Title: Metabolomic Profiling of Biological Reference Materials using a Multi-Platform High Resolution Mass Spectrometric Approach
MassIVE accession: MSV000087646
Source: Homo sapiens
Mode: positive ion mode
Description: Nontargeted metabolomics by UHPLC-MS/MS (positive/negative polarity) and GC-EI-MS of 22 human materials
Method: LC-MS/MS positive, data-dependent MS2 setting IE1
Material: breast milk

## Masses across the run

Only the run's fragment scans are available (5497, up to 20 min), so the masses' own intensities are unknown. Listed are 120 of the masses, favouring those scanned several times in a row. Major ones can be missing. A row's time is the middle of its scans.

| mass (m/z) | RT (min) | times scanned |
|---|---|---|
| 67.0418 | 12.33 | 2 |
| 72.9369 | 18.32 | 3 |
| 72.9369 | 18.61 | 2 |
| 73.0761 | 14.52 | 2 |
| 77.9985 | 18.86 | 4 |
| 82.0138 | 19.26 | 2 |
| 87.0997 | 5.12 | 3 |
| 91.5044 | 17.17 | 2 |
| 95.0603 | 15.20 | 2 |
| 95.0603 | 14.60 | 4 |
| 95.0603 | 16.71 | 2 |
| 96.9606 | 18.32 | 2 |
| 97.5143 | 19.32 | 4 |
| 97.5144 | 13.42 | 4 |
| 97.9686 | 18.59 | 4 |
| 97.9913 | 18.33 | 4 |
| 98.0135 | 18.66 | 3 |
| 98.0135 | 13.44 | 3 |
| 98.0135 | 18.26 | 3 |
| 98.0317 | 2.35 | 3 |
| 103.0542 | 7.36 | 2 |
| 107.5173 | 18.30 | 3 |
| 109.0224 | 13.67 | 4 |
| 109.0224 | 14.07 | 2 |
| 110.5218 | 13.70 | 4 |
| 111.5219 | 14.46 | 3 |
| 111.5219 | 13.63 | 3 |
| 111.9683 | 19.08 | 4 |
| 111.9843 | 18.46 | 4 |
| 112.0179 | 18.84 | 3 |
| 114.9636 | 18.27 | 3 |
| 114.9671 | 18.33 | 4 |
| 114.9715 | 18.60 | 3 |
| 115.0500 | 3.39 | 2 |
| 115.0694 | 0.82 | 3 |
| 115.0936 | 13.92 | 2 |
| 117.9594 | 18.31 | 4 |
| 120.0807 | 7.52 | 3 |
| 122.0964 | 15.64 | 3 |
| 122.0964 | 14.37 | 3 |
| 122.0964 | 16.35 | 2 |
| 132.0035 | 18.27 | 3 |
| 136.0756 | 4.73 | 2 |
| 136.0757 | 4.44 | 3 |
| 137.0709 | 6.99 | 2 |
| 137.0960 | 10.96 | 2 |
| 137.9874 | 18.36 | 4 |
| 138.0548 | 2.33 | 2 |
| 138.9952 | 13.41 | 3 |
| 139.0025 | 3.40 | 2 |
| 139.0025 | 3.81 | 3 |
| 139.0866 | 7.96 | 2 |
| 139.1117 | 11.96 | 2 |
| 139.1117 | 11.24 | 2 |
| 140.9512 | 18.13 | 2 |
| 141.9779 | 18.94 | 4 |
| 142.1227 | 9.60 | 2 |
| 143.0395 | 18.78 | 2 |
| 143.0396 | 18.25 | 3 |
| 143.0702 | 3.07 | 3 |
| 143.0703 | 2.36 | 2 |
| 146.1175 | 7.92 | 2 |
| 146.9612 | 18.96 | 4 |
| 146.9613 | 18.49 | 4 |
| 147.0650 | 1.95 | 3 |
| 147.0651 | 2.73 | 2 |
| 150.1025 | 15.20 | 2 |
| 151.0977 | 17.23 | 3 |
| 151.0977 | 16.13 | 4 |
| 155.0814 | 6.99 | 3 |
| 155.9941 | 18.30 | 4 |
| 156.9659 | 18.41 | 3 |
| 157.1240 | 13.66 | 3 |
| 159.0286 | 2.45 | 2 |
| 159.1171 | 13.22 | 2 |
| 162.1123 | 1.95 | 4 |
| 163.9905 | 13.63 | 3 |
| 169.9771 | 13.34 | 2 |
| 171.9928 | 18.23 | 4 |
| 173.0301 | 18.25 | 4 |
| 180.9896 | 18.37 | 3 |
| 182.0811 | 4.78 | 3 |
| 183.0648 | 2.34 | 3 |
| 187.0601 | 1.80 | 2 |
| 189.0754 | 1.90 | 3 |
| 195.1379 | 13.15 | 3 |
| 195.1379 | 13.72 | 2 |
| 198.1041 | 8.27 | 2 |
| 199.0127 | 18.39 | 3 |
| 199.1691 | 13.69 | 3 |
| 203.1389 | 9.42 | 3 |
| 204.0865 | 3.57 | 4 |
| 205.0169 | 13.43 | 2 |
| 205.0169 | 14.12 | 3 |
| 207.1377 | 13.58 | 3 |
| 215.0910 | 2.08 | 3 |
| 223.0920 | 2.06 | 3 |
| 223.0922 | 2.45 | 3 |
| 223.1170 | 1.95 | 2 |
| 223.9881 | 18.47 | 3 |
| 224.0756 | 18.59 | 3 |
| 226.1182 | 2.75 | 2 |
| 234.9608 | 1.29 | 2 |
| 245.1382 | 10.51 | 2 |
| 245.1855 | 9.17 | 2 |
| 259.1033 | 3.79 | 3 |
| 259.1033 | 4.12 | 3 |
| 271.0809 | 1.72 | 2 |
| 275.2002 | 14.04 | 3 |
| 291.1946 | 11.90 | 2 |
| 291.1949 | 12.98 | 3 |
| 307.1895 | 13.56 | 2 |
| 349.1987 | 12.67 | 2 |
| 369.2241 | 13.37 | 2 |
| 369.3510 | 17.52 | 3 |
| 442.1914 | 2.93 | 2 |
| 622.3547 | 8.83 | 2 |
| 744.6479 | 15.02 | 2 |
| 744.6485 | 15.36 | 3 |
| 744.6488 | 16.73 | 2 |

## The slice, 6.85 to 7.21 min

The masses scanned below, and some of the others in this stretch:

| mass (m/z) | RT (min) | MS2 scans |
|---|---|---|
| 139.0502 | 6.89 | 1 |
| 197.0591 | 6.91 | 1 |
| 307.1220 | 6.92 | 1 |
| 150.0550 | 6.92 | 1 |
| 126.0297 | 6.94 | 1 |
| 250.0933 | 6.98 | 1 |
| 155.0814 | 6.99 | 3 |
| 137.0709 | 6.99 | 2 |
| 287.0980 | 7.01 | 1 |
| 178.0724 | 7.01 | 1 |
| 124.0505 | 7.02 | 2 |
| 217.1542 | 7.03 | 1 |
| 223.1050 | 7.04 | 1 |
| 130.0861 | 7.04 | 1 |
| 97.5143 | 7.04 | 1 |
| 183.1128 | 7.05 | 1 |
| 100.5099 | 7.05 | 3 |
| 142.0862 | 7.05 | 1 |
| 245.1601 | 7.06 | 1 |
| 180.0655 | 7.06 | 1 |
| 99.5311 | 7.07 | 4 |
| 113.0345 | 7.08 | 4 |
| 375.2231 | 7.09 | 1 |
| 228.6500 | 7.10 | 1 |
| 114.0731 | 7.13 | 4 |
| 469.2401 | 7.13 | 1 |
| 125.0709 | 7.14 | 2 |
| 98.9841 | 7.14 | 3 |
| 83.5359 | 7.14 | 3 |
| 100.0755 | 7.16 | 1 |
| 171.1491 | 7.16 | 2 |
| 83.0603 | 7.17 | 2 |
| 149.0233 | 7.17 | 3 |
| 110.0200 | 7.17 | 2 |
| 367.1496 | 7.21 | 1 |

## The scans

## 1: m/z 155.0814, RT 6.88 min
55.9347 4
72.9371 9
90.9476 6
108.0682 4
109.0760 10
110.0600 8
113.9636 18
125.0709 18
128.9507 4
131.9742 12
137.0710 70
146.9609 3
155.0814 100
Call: C7H11N2O2+; most likely C7H10N2O2 as [M+H]+. No structure assigned.
Fragment ions:
155.0814 C7H11N2O2+ (precursor)
137.0710 C7H9N2O+ loss of H2O
125.0709 C6H9N2O+ loss of CH2O
110.0600 C6H8NO+ loss of CH3NO
109.0760 C6H9N2+ loss of CH2O2

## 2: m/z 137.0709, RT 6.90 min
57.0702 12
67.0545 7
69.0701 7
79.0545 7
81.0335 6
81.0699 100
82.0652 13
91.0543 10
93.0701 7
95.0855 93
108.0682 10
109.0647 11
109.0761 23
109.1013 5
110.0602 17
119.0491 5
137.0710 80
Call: Comes out with scan 1, and together they fit one molecule, C7H10N2O2, as [M+H]+ there and [M+H-H2O]+ here. The ion is then C7H9N2O+.
Fragment ions:
137.0710 C7H9N2O+ (precursor)
110.0602 C6H8NO+ loss of HCN
109.0761 C6H9N2+ loss of CO
108.0682 C6H8N2+•
82.0652 C5H8N+ loss of C2HNO
81.0699 C6H9+ loss of CN2O
81.0335 C5H5O+ loss of C2H4N2
79.0545 C6H7+ loss of CH2N2O
69.0701 C5H9+ loss of C2N2O
67.0545 C5H7+ loss of C2H2N2O

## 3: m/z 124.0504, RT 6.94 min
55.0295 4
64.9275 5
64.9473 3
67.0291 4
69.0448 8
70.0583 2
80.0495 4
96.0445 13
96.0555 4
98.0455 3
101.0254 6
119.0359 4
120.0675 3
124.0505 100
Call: Composition C5H6N3O+; not identified further.

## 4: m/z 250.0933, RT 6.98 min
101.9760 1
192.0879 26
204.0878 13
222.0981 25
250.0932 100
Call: C10H12N5O3+; most likely C10H11N5O3 as [M+H]+. No structure assigned.
Fragment ions:
250.0932 C10H12N5O3+ (precursor)
222.0981 C9H12N5O2+ loss of CO
204.0878 C9H10N5O+ loss of CH2O2
192.0879 C8H10N5O+ loss of C2H2O2

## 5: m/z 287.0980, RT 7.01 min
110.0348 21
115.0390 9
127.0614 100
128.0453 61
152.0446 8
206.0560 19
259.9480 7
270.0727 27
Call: C10H15N4O6+; most likely C10H14N4O6 as [M+H]+. No structure assigned.
Structure candidates for C10H14N4O6 [M+H]+, most likely first:
NC(=O)c1ncn(C2OC(C(=O)O)CC(O)C2O)c1N (in silico) (0.16)
NC(=O)c1ncn(C2OC(CO)C(O)C2O)c1NC=O (0.09)
NC(=O)c1c(NC=O)ncn1C1OCC(O)C(O)C1O (0.04)
something else (0.71)
Fragment ions:
270.0727 C10H12N3O6+ loss of NH3
206.0560 C9H8N3O3+
152.0446 C6H6N3O2+ loss of C4H9NO4
128.0453 C4H6N3O2+ loss of C6H9NO4
127.0614 C4H7N4O+ loss of C6H8O5
115.0390 C5H7O3+ loss of C5H8N4O3
110.0348 C4H4N3O+ loss of C6H11NO5

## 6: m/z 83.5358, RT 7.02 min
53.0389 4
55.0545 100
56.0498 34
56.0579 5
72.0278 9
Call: Unassigned.

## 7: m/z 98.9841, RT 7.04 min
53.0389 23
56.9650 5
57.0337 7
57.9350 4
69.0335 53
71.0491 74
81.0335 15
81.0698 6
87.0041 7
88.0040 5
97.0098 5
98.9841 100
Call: Unknown.

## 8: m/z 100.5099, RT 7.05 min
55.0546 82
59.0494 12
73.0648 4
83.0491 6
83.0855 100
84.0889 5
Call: Unassigned.

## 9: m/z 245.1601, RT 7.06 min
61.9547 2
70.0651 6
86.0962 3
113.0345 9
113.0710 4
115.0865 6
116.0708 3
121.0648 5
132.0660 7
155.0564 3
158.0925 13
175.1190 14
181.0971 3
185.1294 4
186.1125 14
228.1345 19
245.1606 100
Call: C10H21N4O3+; most likely C10H20N4O3 as [M+H]+. No structure assigned. Likely class: Carboxylic acids and derivatives.
Structure candidates for C10H20N4O3 [M+H]+, most likely first:
C4:0 N-Acyl Arginine, CCCC(=O)NC(CCCNC(=N)N)C(=O)O (in silico) (0.11)
something else (0.89)
Fragment ions:
245.1606 C10H21N4O3+ (precursor)
228.1345 C10H18N3O3+ loss of NH3
186.1125 C9H16NO3+ loss of CH5N3
181.0971 C9H13N2O2+
175.1190 C6H15N4O2+ loss of C4H6O
158.0925 C6H12N3O2+ loss of C4H9NO
132.0660 C5H10NO3+ loss of C5H11N3
121.0648 C8H9O+
116.0708 C5H10NO2+ loss of C5H11N3O
115.0865 C5H11N2O+ loss of C5H10N2O2
113.0710 C5H9N2O+ loss of C5H12N2O2
113.0345 C4H5N2O2+ loss of C6H16N2O
86.0962 C5H12N+ loss of C5H9N3O3
70.0651 C4H8N+ loss of C6H13N3O3

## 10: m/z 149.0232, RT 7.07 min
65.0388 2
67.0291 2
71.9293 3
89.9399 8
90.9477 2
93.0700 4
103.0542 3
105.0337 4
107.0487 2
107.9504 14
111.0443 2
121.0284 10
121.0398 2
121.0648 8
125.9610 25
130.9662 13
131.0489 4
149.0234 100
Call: Reads as inorganic or metal-containing ion.

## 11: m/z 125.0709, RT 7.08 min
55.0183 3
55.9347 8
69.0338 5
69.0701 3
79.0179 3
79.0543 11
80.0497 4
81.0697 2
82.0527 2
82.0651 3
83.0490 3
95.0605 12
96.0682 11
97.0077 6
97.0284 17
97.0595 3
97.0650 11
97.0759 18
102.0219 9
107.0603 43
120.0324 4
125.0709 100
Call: C6H9N2O+; most likely C6H8N2O as [M+H]+. No structure assigned.
Structure candidates for C6H8N2O [M+H]+, most likely first:
2-pyrazin-2-ylethanol, OCCc1cnccn1 (0.14)
3-(1H-imidazol-5-yl)prop-2-en-1-ol, OCC=Cc1cnc[nH]1 (0.08)
something else (0.78)
Fragment ions:
125.0709 C6H9N2O+ (precursor)
107.0603 C6H7N2+ loss of H2O
97.0759 C5H9N2+ loss of CO
95.0605 C5H7N2+ loss of CH2O
83.0490 C5H7O+ loss of CH2N2
82.0651 C5H8N+ loss of HNCO
80.0497 C5H6N+ loss of CH3NO
79.0179 C5H3O+ loss of CH6N2
69.0701 C5H9+ loss of CN2O
69.0338 C4H5O+ loss of C2H4N2
55.0183 C3H3O+ loss of C3H6N2

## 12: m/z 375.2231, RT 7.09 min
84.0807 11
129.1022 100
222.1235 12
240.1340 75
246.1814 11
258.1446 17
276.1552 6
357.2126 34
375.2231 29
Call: C16H31N4O6+; most likely C16H30N4O6 as [M+H]+. No structure assigned. Likely class: Polypeptides.
Structure candidates for C16H30N4O6 [M+H]+, most likely first:
Glu-Lys-Val, CC(C)C(NC(=O)C(CCCCN)NC(=O)C(N)CCC(=O)O)C(=O)O (0.47)
something else (0.53)
Fragment ions:
375.2231 C16H31N4O6+ (precursor)
357.2126 C16H29N4O5+ loss of H2O
276.1552 C11H22N3O5+ loss of C5H9NO
258.1446 C11H20N3O4+ loss of C5H11NO2
246.1814 C11H24N3O3+ loss of C5H7NO3
240.1340 C11H18N3O3+ loss of C5H13NO3
129.1022 C6H13N2O+
84.0807 C5H10N+

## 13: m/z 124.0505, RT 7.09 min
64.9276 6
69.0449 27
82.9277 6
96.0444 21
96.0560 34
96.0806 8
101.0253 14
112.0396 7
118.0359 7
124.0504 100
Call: Composition C5H6N3O+; not identified further.

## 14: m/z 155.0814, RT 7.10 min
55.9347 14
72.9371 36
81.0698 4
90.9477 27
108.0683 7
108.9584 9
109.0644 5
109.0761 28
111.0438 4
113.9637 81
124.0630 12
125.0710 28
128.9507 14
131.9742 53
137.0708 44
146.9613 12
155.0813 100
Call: C7H11N2O2+; most likely C7H10N2O2 as [M+H]+. No structure assigned. Some main peaks are unassigned, so the spectrum may be mixed.

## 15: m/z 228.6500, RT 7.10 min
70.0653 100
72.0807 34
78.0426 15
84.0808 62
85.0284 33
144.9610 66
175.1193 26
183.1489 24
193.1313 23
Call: No annotation.

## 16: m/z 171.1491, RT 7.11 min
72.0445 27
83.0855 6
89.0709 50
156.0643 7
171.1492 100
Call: C9H19N2O+; most likely C9H18N2O as [M+H]+. No structure assigned.
Structure candidates for C9H18N2O [M+H]+, most likely first:
3-Cyclohexyl-1,1-dimethylurea, CN(C)C(=O)NC1CCCCC1 (0.28)
something else (0.72)
Fragment ions:
171.1492 C9H19N2O+ (precursor)
89.0709 C3H9N2O+ loss of C6H10
83.0855 C6H11+ loss of C3H8N2O
72.0445 C3H6NO+ loss of C6H13N

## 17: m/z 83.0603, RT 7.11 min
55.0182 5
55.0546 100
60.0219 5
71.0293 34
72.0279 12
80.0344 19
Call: C4H7N2+; most likely C4H6N2 as [M+H]+. No structure assigned.

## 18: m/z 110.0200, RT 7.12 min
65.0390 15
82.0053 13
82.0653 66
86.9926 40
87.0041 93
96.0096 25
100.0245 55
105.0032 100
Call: Low-mass fragments fit 65.0390 C5H5+.

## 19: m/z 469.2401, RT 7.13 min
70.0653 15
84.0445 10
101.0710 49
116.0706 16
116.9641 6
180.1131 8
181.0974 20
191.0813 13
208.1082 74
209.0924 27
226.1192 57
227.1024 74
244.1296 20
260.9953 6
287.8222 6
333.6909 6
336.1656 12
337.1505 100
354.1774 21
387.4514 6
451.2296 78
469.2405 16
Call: C20H33N6O7+; most likely C20H32N6O7 as [M+H]+. No structure assigned.
Structure candidates for C20H32N6O7 [M+H]+, most likely first:
NC(=O)CCC(N)C(=O)N1CCCC1C(=O)NC(CCC(N)=O)C(=O)N1CCCC1C(=O)O (in silico) (0.13)
something else (0.87)
Fragment ions:
469.2405 C20H33N6O7+ (precursor)
451.2296 C20H31N6O6+ loss of H2O
354.1774 C15H24N5O5+ loss of C5H9NO2
337.1505 C15H21N4O5+ loss of C5H12N2O2
336.1656 C15H22N5O4+ loss of C5H11NO3
244.1296 C10H18N3O4+
227.1024 C10H15N2O4+
226.1192 C10H16N3O3+
209.0924 C10H13N2O3+
208.1082 C10H14N3O2+
191.0813 C10H11N2O2+
181.0974 C9H13N2O2+
180.1131 C9H14N3O+
116.0706 C5H10NO2+
101.0710 C4H9N2O+
84.0445 C4H6NO+
70.0653 C4H8N+

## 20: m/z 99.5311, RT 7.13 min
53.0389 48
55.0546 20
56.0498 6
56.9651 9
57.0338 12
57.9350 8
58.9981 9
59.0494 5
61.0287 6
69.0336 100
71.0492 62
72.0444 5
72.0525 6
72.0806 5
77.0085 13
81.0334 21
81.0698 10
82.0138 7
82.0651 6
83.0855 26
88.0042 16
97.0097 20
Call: No annotation.

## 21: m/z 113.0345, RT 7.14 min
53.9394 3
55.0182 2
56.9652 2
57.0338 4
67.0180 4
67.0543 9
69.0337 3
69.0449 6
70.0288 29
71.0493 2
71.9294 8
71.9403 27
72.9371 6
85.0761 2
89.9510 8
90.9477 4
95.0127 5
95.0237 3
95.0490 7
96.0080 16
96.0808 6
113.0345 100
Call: C4H5N2O2+; most likely C4H4N2O2 as [M+H]+. No structure assigned.

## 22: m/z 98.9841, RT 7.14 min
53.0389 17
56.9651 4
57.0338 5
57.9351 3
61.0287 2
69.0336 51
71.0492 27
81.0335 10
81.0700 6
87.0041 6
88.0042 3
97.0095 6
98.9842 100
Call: No confident match or formula.

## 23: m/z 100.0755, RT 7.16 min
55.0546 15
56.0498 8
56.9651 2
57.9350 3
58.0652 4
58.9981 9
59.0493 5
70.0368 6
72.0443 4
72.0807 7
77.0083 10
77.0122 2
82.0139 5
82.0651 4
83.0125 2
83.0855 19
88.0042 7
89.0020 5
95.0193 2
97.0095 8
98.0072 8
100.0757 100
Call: Composition C5H10NO+; not identified further.

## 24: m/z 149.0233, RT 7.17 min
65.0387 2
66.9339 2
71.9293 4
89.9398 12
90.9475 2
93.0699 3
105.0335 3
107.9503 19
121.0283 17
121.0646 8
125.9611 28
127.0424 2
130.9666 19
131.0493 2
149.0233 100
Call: Reads as inorganic or metal-containing ion.

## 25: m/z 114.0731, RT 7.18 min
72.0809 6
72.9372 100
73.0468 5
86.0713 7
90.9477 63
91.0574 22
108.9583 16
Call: Not annotated.

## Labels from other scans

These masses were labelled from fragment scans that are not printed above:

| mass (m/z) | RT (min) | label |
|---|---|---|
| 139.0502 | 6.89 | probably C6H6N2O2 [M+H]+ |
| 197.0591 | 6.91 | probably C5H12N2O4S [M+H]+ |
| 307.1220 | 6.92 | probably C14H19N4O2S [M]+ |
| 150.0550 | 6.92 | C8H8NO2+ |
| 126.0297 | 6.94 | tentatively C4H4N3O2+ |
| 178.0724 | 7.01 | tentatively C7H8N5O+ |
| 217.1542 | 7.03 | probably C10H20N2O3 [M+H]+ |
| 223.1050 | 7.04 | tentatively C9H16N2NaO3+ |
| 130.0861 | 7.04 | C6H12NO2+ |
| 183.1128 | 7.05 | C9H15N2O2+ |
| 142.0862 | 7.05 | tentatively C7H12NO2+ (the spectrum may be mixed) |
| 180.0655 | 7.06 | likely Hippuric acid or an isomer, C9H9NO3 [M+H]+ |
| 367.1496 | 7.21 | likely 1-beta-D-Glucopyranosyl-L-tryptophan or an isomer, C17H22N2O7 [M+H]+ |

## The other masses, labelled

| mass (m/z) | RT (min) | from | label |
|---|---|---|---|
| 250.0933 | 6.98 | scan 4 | probably C10H11N5O3 [M+H]+ |
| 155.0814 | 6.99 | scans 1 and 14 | probably C7H10N2O2 [M+H]+ |
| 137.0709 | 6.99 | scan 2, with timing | probably [M+H-H2O]+ of the molecule that gives 155.0814 (C7H10N2O2) |
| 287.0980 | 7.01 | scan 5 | probably C10H14N4O6 [M+H]+ |
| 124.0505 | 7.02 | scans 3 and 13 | probably C5H6N3O+ |
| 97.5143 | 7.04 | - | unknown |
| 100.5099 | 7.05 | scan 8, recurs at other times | unknown (perhaps background, or a peak's tail) |
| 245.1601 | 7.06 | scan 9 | probably C10H20N4O3 [M+H]+ |
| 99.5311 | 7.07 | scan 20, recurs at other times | unknown (perhaps background, or a peak's tail) |
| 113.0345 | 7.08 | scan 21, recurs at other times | probably C4H4N2O2 [M+H]+ (perhaps background, or a peak's tail) |
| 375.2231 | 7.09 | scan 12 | probably C16H30N4O6 [M+H]+ |
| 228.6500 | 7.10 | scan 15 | unknown |
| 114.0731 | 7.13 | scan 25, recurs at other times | unknown (perhaps background, or a peak's tail) |
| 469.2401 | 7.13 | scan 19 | probably C20H32N6O7 [M+H]+ |
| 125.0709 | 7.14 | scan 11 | probably C6H8N2O [M+H]+ |
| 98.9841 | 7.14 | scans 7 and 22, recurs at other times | unknown (perhaps background, or a peak's tail) |
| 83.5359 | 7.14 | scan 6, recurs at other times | unknown (perhaps background, or a peak's tail) |
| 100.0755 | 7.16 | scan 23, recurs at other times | probably C5H10NO+ (perhaps background, or a peak's tail) |
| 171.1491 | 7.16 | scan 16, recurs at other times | probably C9H18N2O [M+H]+ (perhaps background, or a peak's tail) |
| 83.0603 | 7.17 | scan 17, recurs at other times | probably C4H6N2 [M+H]+ (perhaps background, or a peak's tail) |
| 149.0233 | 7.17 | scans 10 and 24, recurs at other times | probably an inorganic or metal-containing ion (perhaps background, or a peak's tail) |
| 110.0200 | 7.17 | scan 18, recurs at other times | unknown (perhaps background, or a peak's tail) |

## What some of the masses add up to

- At 6.99 min, 2 masses probably come from one molecule, C7H10N2O2: 155.0814 [M+H]+ and 137.0709 [M+H-H2O]+.